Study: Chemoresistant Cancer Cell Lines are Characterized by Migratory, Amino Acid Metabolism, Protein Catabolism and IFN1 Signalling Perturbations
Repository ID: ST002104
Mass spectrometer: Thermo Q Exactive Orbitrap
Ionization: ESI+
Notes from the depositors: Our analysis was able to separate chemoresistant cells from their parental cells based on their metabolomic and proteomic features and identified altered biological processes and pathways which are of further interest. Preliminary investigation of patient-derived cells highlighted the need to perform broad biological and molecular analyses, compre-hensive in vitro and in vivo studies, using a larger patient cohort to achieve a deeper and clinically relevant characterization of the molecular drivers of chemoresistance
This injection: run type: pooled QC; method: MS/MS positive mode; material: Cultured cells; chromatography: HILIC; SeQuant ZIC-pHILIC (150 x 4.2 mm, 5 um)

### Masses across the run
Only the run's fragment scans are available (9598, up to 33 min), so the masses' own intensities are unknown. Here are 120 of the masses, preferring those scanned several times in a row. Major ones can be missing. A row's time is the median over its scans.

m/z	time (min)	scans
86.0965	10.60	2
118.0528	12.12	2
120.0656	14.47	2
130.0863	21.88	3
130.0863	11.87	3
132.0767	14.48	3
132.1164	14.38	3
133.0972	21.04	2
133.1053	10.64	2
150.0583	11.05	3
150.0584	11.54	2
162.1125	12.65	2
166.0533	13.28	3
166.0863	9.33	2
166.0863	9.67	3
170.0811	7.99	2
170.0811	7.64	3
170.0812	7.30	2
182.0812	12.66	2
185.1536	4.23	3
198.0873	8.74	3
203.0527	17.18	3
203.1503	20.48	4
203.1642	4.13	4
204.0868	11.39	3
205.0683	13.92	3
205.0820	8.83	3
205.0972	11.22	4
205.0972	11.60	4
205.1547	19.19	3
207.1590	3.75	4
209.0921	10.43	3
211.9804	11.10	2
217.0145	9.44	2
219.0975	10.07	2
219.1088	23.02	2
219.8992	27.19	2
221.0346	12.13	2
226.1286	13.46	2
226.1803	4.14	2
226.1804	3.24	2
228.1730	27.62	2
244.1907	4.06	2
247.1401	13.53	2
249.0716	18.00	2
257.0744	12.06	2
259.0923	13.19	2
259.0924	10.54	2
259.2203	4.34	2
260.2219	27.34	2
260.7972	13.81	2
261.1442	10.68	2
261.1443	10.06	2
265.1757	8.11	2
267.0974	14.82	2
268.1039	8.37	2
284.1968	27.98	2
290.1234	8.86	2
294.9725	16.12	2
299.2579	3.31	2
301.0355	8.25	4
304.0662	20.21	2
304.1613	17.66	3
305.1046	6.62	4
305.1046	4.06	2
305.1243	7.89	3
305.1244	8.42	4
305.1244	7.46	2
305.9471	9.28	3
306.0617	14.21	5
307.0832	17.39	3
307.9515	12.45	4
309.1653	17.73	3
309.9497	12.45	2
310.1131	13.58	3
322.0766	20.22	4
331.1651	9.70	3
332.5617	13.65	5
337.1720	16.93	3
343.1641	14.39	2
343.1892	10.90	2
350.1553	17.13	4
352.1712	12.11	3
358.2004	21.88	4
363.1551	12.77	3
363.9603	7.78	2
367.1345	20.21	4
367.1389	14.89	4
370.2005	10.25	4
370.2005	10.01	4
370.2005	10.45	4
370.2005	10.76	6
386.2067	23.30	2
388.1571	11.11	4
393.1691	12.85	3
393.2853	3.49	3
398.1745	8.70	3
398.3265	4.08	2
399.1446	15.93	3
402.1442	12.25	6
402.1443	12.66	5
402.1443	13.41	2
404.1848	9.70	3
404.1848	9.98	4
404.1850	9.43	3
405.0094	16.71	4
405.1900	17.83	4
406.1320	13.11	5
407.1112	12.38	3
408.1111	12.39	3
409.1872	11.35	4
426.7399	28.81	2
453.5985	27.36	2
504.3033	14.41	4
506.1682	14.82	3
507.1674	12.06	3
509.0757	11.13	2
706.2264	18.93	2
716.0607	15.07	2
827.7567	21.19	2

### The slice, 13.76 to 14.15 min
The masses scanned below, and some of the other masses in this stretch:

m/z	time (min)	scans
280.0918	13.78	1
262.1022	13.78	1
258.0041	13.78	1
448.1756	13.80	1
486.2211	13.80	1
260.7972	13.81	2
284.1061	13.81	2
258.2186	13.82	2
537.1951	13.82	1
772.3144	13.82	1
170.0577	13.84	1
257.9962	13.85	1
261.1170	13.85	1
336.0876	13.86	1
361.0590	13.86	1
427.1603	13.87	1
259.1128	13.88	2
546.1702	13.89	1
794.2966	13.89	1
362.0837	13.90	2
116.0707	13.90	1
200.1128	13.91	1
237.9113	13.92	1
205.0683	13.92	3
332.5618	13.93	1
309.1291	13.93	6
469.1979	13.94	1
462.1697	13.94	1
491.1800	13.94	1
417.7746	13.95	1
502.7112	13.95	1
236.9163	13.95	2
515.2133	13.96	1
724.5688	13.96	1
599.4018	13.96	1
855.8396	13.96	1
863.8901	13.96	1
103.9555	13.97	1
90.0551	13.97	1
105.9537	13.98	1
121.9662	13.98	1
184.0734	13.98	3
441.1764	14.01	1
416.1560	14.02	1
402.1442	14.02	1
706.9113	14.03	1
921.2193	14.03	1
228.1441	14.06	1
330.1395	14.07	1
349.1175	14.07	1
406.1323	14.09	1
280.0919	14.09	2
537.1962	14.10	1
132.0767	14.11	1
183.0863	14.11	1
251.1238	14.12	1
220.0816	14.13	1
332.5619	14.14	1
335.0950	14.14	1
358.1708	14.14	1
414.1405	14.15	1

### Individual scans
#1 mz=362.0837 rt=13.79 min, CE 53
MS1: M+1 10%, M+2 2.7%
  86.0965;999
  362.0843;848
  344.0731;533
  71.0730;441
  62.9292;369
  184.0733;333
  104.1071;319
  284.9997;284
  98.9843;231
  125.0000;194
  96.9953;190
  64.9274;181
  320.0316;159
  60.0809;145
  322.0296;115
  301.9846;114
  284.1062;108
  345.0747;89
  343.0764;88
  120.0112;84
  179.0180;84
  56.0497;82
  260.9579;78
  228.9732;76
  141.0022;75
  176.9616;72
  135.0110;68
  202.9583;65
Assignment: Precursor loses H2O to 344.0731. By mass alone: 104.1071 C5H14NO+, 86.0965 C5H12N+, 60.0809 C3H10N+, 56.0497 C3H6N+. Often a marker: 104.1071 (choline); isomers are possible. Formula: undetermined. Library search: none.

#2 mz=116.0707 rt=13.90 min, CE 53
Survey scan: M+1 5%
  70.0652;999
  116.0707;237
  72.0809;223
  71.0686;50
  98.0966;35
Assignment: [M+H]+ of C5H9NO2; best candidate, uncertain: Proline, O=C(O)C1CCCN1. Confidence 0.64. Likely class: Carboxylic acids and derivatives.
Peaks:
- 116.0707: precursor
- 72.0809: C4H10N+ (loss of CO2)
- 70.0652: C4H8N+ (loss of CH2O2)
Candidates for C5H9NO2 [M+H]+, with the chance of each:
- Proline, O=C(O)C1CCCN1 0.64
- something else 0.36

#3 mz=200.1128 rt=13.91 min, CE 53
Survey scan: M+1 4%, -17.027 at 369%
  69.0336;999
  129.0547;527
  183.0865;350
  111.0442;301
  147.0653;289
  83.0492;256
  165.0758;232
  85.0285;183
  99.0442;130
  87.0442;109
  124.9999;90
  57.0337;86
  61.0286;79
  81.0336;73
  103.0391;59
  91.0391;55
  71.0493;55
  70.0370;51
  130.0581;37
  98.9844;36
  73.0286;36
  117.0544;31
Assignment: Tentative: Mannitol (C6H14O6, [M+NH4]+), OCC(O)C(O)C(O)C(O)CO, or a close isomer. (Organooxygen compounds).
Peaks:
- 183.0865: C6H15O6+ (loss of NH3)
- 165.0758: C6H13O5+ (loss of H2O + NH3)
- 147.0653: C6H11O4+ (loss of 2 H2O + NH3)
- 129.0547: C6H9O3+
- 117.0544: C5H9O3+
- 111.0442: C6H7O2+
- 103.0391: C4H7O3+
- 99.0442: C5H7O2+
- 91.0391: C3H7O3+
- 87.0442: C4H7O2+
- 85.0285: C4H5O2+
- 83.0492: C5H7O+
- 81.0336: C5H5O+
- 73.0286: C3H5O2+
- 71.0493: C4H7O+
- 69.0336: C4H5O+
- 61.0286: C2H5O2+
- 57.0337: C3H5O+

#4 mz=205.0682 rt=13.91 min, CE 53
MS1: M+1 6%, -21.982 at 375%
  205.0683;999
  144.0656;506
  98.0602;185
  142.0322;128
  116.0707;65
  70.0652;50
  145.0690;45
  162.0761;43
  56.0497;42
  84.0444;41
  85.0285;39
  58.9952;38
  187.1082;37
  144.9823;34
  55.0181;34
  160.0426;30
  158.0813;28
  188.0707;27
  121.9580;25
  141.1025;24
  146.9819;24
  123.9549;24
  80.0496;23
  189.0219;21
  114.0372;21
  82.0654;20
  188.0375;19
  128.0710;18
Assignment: Appears at about the same time as scan 3, and the two masses fit one molecule, C6H14O6, as [M+NH4]+ there and [M+Na]+ here. That would make the ion C6H14NaO6+.

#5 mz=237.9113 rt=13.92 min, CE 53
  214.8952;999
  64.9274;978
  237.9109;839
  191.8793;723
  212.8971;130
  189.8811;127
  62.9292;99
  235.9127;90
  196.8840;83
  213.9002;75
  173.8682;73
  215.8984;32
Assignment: Reads as inorganic or metal-containing ion. Confidence 0.80.

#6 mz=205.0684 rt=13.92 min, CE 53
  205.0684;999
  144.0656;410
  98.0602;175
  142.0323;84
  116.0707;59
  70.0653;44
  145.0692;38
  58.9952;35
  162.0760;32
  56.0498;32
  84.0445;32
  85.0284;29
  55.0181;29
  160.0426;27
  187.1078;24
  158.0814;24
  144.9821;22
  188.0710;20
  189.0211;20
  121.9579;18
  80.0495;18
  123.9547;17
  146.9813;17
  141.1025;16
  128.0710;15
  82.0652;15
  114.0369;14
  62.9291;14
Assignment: Appears at about the same time as scan 3, and together they fit one molecule, C6H14O6, as [M+NH4]+ there and [M+Na]+ here. From this scan alone: By mass alone: 98.0602 C5H8NO+, 84.0445 C4H6NO+, 70.0653 C4H8N+, 56.0498 C3H6N+, 55.0181 C3H3O+. Formula: undetermined. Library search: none.

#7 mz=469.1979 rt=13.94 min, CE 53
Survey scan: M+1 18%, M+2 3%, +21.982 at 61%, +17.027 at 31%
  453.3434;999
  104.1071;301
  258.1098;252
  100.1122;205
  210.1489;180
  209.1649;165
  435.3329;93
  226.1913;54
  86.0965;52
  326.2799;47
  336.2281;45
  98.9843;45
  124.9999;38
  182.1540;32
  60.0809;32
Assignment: By mass alone: 104.1071 C5H14NO+, 100.1122 C6H14N+, 86.0965 C5H12N+. Often a marker: 104.1071 (choline); isomers are possible. Formula: undetermined. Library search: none.

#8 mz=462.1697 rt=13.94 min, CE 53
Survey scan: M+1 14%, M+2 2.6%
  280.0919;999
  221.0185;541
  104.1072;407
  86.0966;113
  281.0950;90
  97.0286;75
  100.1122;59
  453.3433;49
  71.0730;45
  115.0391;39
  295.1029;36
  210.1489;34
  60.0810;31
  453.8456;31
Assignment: By mass alone: 104.1072 C5H14NO+, 100.1122 C6H14N+, 97.0286 C5H5O2+, 86.0966 C5H12N+. Often a marker: 104.1072 (choline); isomers are possible. Formula: undetermined. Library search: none.

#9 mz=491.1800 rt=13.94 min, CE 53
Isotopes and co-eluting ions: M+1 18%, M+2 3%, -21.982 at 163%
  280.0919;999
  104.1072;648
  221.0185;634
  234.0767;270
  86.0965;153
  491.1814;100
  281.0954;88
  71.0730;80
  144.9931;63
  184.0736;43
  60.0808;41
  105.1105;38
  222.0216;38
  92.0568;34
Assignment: By mass alone: 104.1072 C5H14NO+, 86.0965 C5H12N+. Often a marker: 104.1072 (choline); isomers are possible. Formula: undetermined. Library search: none.

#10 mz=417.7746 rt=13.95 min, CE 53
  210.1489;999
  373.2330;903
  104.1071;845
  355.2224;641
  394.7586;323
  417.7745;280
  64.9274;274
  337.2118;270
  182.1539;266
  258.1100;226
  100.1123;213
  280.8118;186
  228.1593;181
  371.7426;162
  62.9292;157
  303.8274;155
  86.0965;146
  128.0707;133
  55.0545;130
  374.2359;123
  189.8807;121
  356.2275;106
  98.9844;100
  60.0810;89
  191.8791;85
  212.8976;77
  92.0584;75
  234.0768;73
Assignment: By mass alone: 128.0707 C6H10NO2+, 104.1071 C5H14NO+, 100.1123 C6H14N+, 86.0965 C5H12N+, 60.0810 C3H10N+, 55.0545 C4H7+. Often a marker: 104.1071 (choline); isomers are possible. Formula: undetermined. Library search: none. The spectrum may be mixed.

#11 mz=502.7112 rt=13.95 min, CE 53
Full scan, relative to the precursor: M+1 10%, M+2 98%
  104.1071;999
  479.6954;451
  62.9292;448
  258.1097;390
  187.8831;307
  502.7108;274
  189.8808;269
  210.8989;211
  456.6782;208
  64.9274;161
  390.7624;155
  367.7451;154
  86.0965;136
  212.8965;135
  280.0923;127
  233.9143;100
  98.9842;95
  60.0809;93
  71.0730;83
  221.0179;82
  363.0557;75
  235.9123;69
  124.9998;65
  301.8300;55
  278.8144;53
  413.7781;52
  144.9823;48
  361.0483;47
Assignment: By mass alone: 104.1071 C5H14NO+, 86.0965 C5H12N+, 60.0809 C3H10N+. Often a marker: 104.1071 (choline); isomers are possible. Formula: undetermined. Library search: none.

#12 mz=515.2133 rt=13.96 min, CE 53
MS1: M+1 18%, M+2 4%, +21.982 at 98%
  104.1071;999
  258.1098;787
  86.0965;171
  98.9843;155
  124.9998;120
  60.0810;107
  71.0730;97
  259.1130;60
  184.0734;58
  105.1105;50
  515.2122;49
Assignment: Ion formula C16H41N2O12P2+; adduct and structure open. Confidence 0.96. Likely class: Glycerophospholipids.
Peaks:
- 515.2122: precursor
- 258.1098: C8H21NO6P+
- 184.0734: C5H15NO4P+
- 124.9998: C2H6O4P+
- 104.1071: C5H14NO+
- 98.9843: H4O4P+
- 86.0965: C5H12N+
- 60.0810: C3H10N+

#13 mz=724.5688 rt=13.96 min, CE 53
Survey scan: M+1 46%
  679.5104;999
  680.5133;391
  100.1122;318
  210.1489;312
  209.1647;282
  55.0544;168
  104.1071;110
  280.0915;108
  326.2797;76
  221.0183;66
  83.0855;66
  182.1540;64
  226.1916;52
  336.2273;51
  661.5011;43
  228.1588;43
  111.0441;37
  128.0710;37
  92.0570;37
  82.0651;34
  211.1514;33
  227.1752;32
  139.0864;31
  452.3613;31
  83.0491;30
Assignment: Precursor loses C2H7N to 679.5104. By mass alone: 104.1071 C5H14NO+, 100.1122 C6H14N+, 83.0855 C6H11+, 55.0544 C4H7+. Formula: undetermined. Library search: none.

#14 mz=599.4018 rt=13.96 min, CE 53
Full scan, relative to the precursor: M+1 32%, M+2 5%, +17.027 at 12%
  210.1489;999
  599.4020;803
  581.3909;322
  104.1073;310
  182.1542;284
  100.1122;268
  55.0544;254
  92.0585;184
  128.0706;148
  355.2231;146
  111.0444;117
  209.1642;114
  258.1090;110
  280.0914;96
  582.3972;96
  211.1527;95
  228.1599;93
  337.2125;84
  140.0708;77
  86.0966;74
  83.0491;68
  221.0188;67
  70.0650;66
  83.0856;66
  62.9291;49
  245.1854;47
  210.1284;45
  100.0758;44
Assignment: Precursor loses H2O to 581.3909. By mass alone: 140.0708 C7H10NO2+, 128.0706 C6H10NO2+, 111.0444 C6H7O2+, 104.1073 C5H14NO+, 100.1122 C6H14N+, 86.0966 C5H12N+, 83.0856 C6H11+, 83.0491 C5H7O+, 70.0650 C4H8N+, 55.0544 C4H7+. Often a marker: 104.1073 (choline); isomers are possible. Formula: undetermined. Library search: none.

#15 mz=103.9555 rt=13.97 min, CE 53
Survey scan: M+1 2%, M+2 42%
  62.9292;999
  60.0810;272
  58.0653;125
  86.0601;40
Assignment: Formula: undetermined. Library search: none.

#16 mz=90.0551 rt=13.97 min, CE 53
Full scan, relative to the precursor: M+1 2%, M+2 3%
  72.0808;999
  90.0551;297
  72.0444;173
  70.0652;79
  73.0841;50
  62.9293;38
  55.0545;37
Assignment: Ion C3H8NO2+, likely [M+H]+ of C3H7NO2; structure open. Much of the strong signal is not assigned to this ion.

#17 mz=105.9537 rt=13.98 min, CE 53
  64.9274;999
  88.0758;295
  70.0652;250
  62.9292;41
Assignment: Formula: undetermined. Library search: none.

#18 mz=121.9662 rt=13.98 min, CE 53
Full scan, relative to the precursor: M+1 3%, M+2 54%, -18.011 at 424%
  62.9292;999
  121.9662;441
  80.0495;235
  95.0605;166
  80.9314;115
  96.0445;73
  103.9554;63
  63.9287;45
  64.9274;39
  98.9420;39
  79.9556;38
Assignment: Reads as inorganic or metal-containing ion. Confidence 0.80.

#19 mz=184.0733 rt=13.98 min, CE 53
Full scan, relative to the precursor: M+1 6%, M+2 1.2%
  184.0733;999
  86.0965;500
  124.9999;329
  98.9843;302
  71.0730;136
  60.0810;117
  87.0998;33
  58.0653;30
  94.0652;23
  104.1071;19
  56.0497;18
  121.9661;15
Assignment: Ion formula C5H15NO4P+; adduct and structure open. Confidence 1.00.
Peaks:
- 184.0733: precursor
- 124.9999: C2H6O4P+ (loss of C3H9N)
- 98.9843: H4O4P+ (loss of C5H11N)
- 86.0965: C5H12N+ (loss of H3PO4)
- 60.0810: C3H10N+
- 58.0653: C3H8N+

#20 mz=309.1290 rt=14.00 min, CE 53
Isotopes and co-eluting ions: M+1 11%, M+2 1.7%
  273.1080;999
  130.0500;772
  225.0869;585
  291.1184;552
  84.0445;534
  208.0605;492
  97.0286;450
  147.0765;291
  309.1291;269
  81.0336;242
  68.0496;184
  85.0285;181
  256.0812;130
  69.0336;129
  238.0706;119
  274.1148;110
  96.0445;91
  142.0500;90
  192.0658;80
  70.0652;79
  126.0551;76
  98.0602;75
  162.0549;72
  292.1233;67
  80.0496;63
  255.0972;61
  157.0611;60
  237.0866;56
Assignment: Ion C11H21N2O8+, likely [M+H]+ of C11H20N2O8; structure open. Confidence 0.97. Likely class: Carboxylic acids and derivatives.
Peaks:
- 309.1291: precursor
- 291.1184: C11H19N2O7+ (loss of H2O)
- 273.1080: C11H17N2O6+ (loss of 2 H2O)
- 256.0812: C11H14NO6+ (loss of 2 H2O + NH3)
- 255.0972: C11H15N2O5+ (loss of 3 H2O)
- 238.0706: C11H12NO5+
- 237.0866: C11H13N2O4+
- 225.0869: C10H13N2O4+
- 208.0605: C10H10NO4+
- 192.0658: C10H10NO3+
- 162.0549: C9H8NO2+
- 157.0611: C6H9N2O3+
- 147.0765: C5H11N2O3+
- 142.0500: C6H8NO3+
- 130.0500: C5H8NO3+
- 126.0551: C6H8NO2+
- 98.0602: C5H8NO+
- 97.0286: C5H5O2+
- 96.0445: C5H6NO+
- 85.0285: C4H5O2+
- 84.0445: C4H6NO+
- 81.0336: C5H5O+
- 80.0496: C5H6N+
- 70.0652: C4H8N+
- 69.0336: C4H5O+
- 68.0496: C4H6N+
Candidates for C11H20N2O8 [M+H]+, with the chance of each:
- NC(=O)CCC(NCC(=O)C(O)C(O)C(O)CO)C(=O)O 0.45
- NC(=O)CCC(NC(C=O)C(O)C(O)C(O)CO)C(=O)O (in silico) 0.03
- something else 0.52

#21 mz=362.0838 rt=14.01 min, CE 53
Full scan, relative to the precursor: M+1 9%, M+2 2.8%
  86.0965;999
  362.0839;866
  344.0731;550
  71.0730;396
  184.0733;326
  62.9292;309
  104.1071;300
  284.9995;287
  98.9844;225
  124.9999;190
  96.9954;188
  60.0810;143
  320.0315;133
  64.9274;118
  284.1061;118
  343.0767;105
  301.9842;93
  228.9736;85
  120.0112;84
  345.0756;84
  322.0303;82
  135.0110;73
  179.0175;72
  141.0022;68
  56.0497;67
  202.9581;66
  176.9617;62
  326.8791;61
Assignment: Precursor loses H2O to 344.0731. By mass alone: 104.1071 C5H14NO+, 86.0965 C5H12N+, 60.0810 C3H10N+, 56.0497 C3H6N+. Often a marker: 104.1071 (choline); isomers are possible. Tentative formulas, best first: C13H20N3O5S2+, score 0.12. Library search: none.

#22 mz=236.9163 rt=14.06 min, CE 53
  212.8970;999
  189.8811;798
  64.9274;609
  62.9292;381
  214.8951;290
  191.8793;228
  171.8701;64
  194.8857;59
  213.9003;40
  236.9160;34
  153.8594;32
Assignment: Reads as inorganic or metal-containing ion. Confidence 0.80.

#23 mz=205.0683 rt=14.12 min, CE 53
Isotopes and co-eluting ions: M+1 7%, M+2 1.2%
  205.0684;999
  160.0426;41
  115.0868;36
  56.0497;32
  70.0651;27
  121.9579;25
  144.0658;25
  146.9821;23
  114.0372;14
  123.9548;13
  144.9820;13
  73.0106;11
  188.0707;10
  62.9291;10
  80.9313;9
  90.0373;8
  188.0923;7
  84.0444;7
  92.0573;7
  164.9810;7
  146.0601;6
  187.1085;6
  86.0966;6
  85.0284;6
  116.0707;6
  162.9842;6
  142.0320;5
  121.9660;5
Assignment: This mass peaks at the same time as that of scan 3, and together they fit one molecule, C6H14O6, as [M+NH4]+ there and [M+Na]+ here. From this scan alone: By mass alone: 84.0444 C4H6NO+, 70.0651 C4H8N+, 56.0497 C3H6N+. Often a marker: 84.0444 (glutamate or glutamine fragment), 70.0651 (proline immonium); isomers are possible. Formula: undetermined. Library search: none.

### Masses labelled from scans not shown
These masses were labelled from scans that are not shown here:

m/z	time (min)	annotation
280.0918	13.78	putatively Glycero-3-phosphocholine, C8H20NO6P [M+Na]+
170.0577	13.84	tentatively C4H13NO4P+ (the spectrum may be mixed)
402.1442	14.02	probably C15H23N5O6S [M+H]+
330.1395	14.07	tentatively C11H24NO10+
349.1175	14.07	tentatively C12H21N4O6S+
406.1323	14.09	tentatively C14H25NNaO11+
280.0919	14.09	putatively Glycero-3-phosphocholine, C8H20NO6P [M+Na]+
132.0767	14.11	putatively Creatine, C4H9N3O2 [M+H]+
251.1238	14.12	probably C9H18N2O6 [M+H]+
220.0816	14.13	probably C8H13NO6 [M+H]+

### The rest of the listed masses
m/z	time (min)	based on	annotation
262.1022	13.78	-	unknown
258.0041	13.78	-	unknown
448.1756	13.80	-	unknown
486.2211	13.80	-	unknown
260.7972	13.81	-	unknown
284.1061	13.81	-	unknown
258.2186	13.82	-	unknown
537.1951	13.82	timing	probably [2M+Na]+ of the molecule that gives 280.0918 (putatively Glycero-3-phosphocholine)
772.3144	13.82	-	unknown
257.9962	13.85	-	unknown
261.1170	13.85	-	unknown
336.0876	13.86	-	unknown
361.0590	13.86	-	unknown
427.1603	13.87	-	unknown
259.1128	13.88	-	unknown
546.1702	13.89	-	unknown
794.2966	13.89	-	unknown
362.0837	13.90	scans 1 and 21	unknown
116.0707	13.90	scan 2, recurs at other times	tentatively Proline, C5H9NO2 [M+H]+ (perhaps background, or a peak's tail)
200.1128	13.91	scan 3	tentatively Mannitol or an isomer, C6H14O6 [M+NH4]+
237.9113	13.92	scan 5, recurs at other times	probably an inorganic or metal-containing ion (perhaps background, or a peak's tail)
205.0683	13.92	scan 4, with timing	probably [M+Na]+ of the molecule that gives 200.1128 (tentatively Mannitol or an isomer)
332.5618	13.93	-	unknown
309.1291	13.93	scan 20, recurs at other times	probably C11H20N2O8 [M+H]+ (perhaps background, or a peak's tail)
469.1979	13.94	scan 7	unknown
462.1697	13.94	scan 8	unknown
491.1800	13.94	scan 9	unknown
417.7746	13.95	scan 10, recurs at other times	unknown (perhaps background, or a peak's tail)
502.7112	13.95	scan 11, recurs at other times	unknown (perhaps background, or a peak's tail)
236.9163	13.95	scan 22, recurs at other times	probably an inorganic or metal-containing ion (perhaps background, or a peak's tail)
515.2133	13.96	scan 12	C16H41N2O12P2+
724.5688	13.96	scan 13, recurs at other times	unknown (perhaps background, or a peak's tail)
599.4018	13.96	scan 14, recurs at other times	unknown (perhaps background, or a peak's tail)
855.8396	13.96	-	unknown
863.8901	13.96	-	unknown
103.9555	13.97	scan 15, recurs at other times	unknown (perhaps background, or a peak's tail)
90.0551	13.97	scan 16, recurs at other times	probably C3H7NO2 [M+H]+ (the spectrum may be mixed) (perhaps background, or a peak's tail)
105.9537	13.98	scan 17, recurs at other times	unknown (perhaps background, or a peak's tail)
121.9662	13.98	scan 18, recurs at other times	probably an inorganic or metal-containing ion (perhaps background, or a peak's tail)
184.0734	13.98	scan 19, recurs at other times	C5H15NO4P+ (perhaps background, or a peak's tail)
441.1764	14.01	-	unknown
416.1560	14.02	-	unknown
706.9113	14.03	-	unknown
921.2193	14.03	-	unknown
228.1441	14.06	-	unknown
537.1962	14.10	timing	probably [2M+Na]+ of the molecule that gives 280.0919 (putatively Glycero-3-phosphocholine)
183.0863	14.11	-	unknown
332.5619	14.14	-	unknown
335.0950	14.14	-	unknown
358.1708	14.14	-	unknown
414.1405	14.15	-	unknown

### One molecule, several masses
- At 13.78 min, 2 masses probably come from one molecule, putatively Glycero-3-phosphocholine (C8H20NO6P): 280.0918 [M+Na]+ and 537.1951 [2M+Na]+.
- At 13.91 min, 2 masses probably come from one molecule, tentatively Mannitol or an isomer (C6H14O6): 200.1128 [M+NH4]+ and 205.0683 [M+Na]+.
- At 14.09 min, 2 masses probably come from one molecule, putatively Glycero-3-phosphocholine (C8H20NO6P): 280.0919 [M+Na]+ and 537.1962 [2M+Na]+.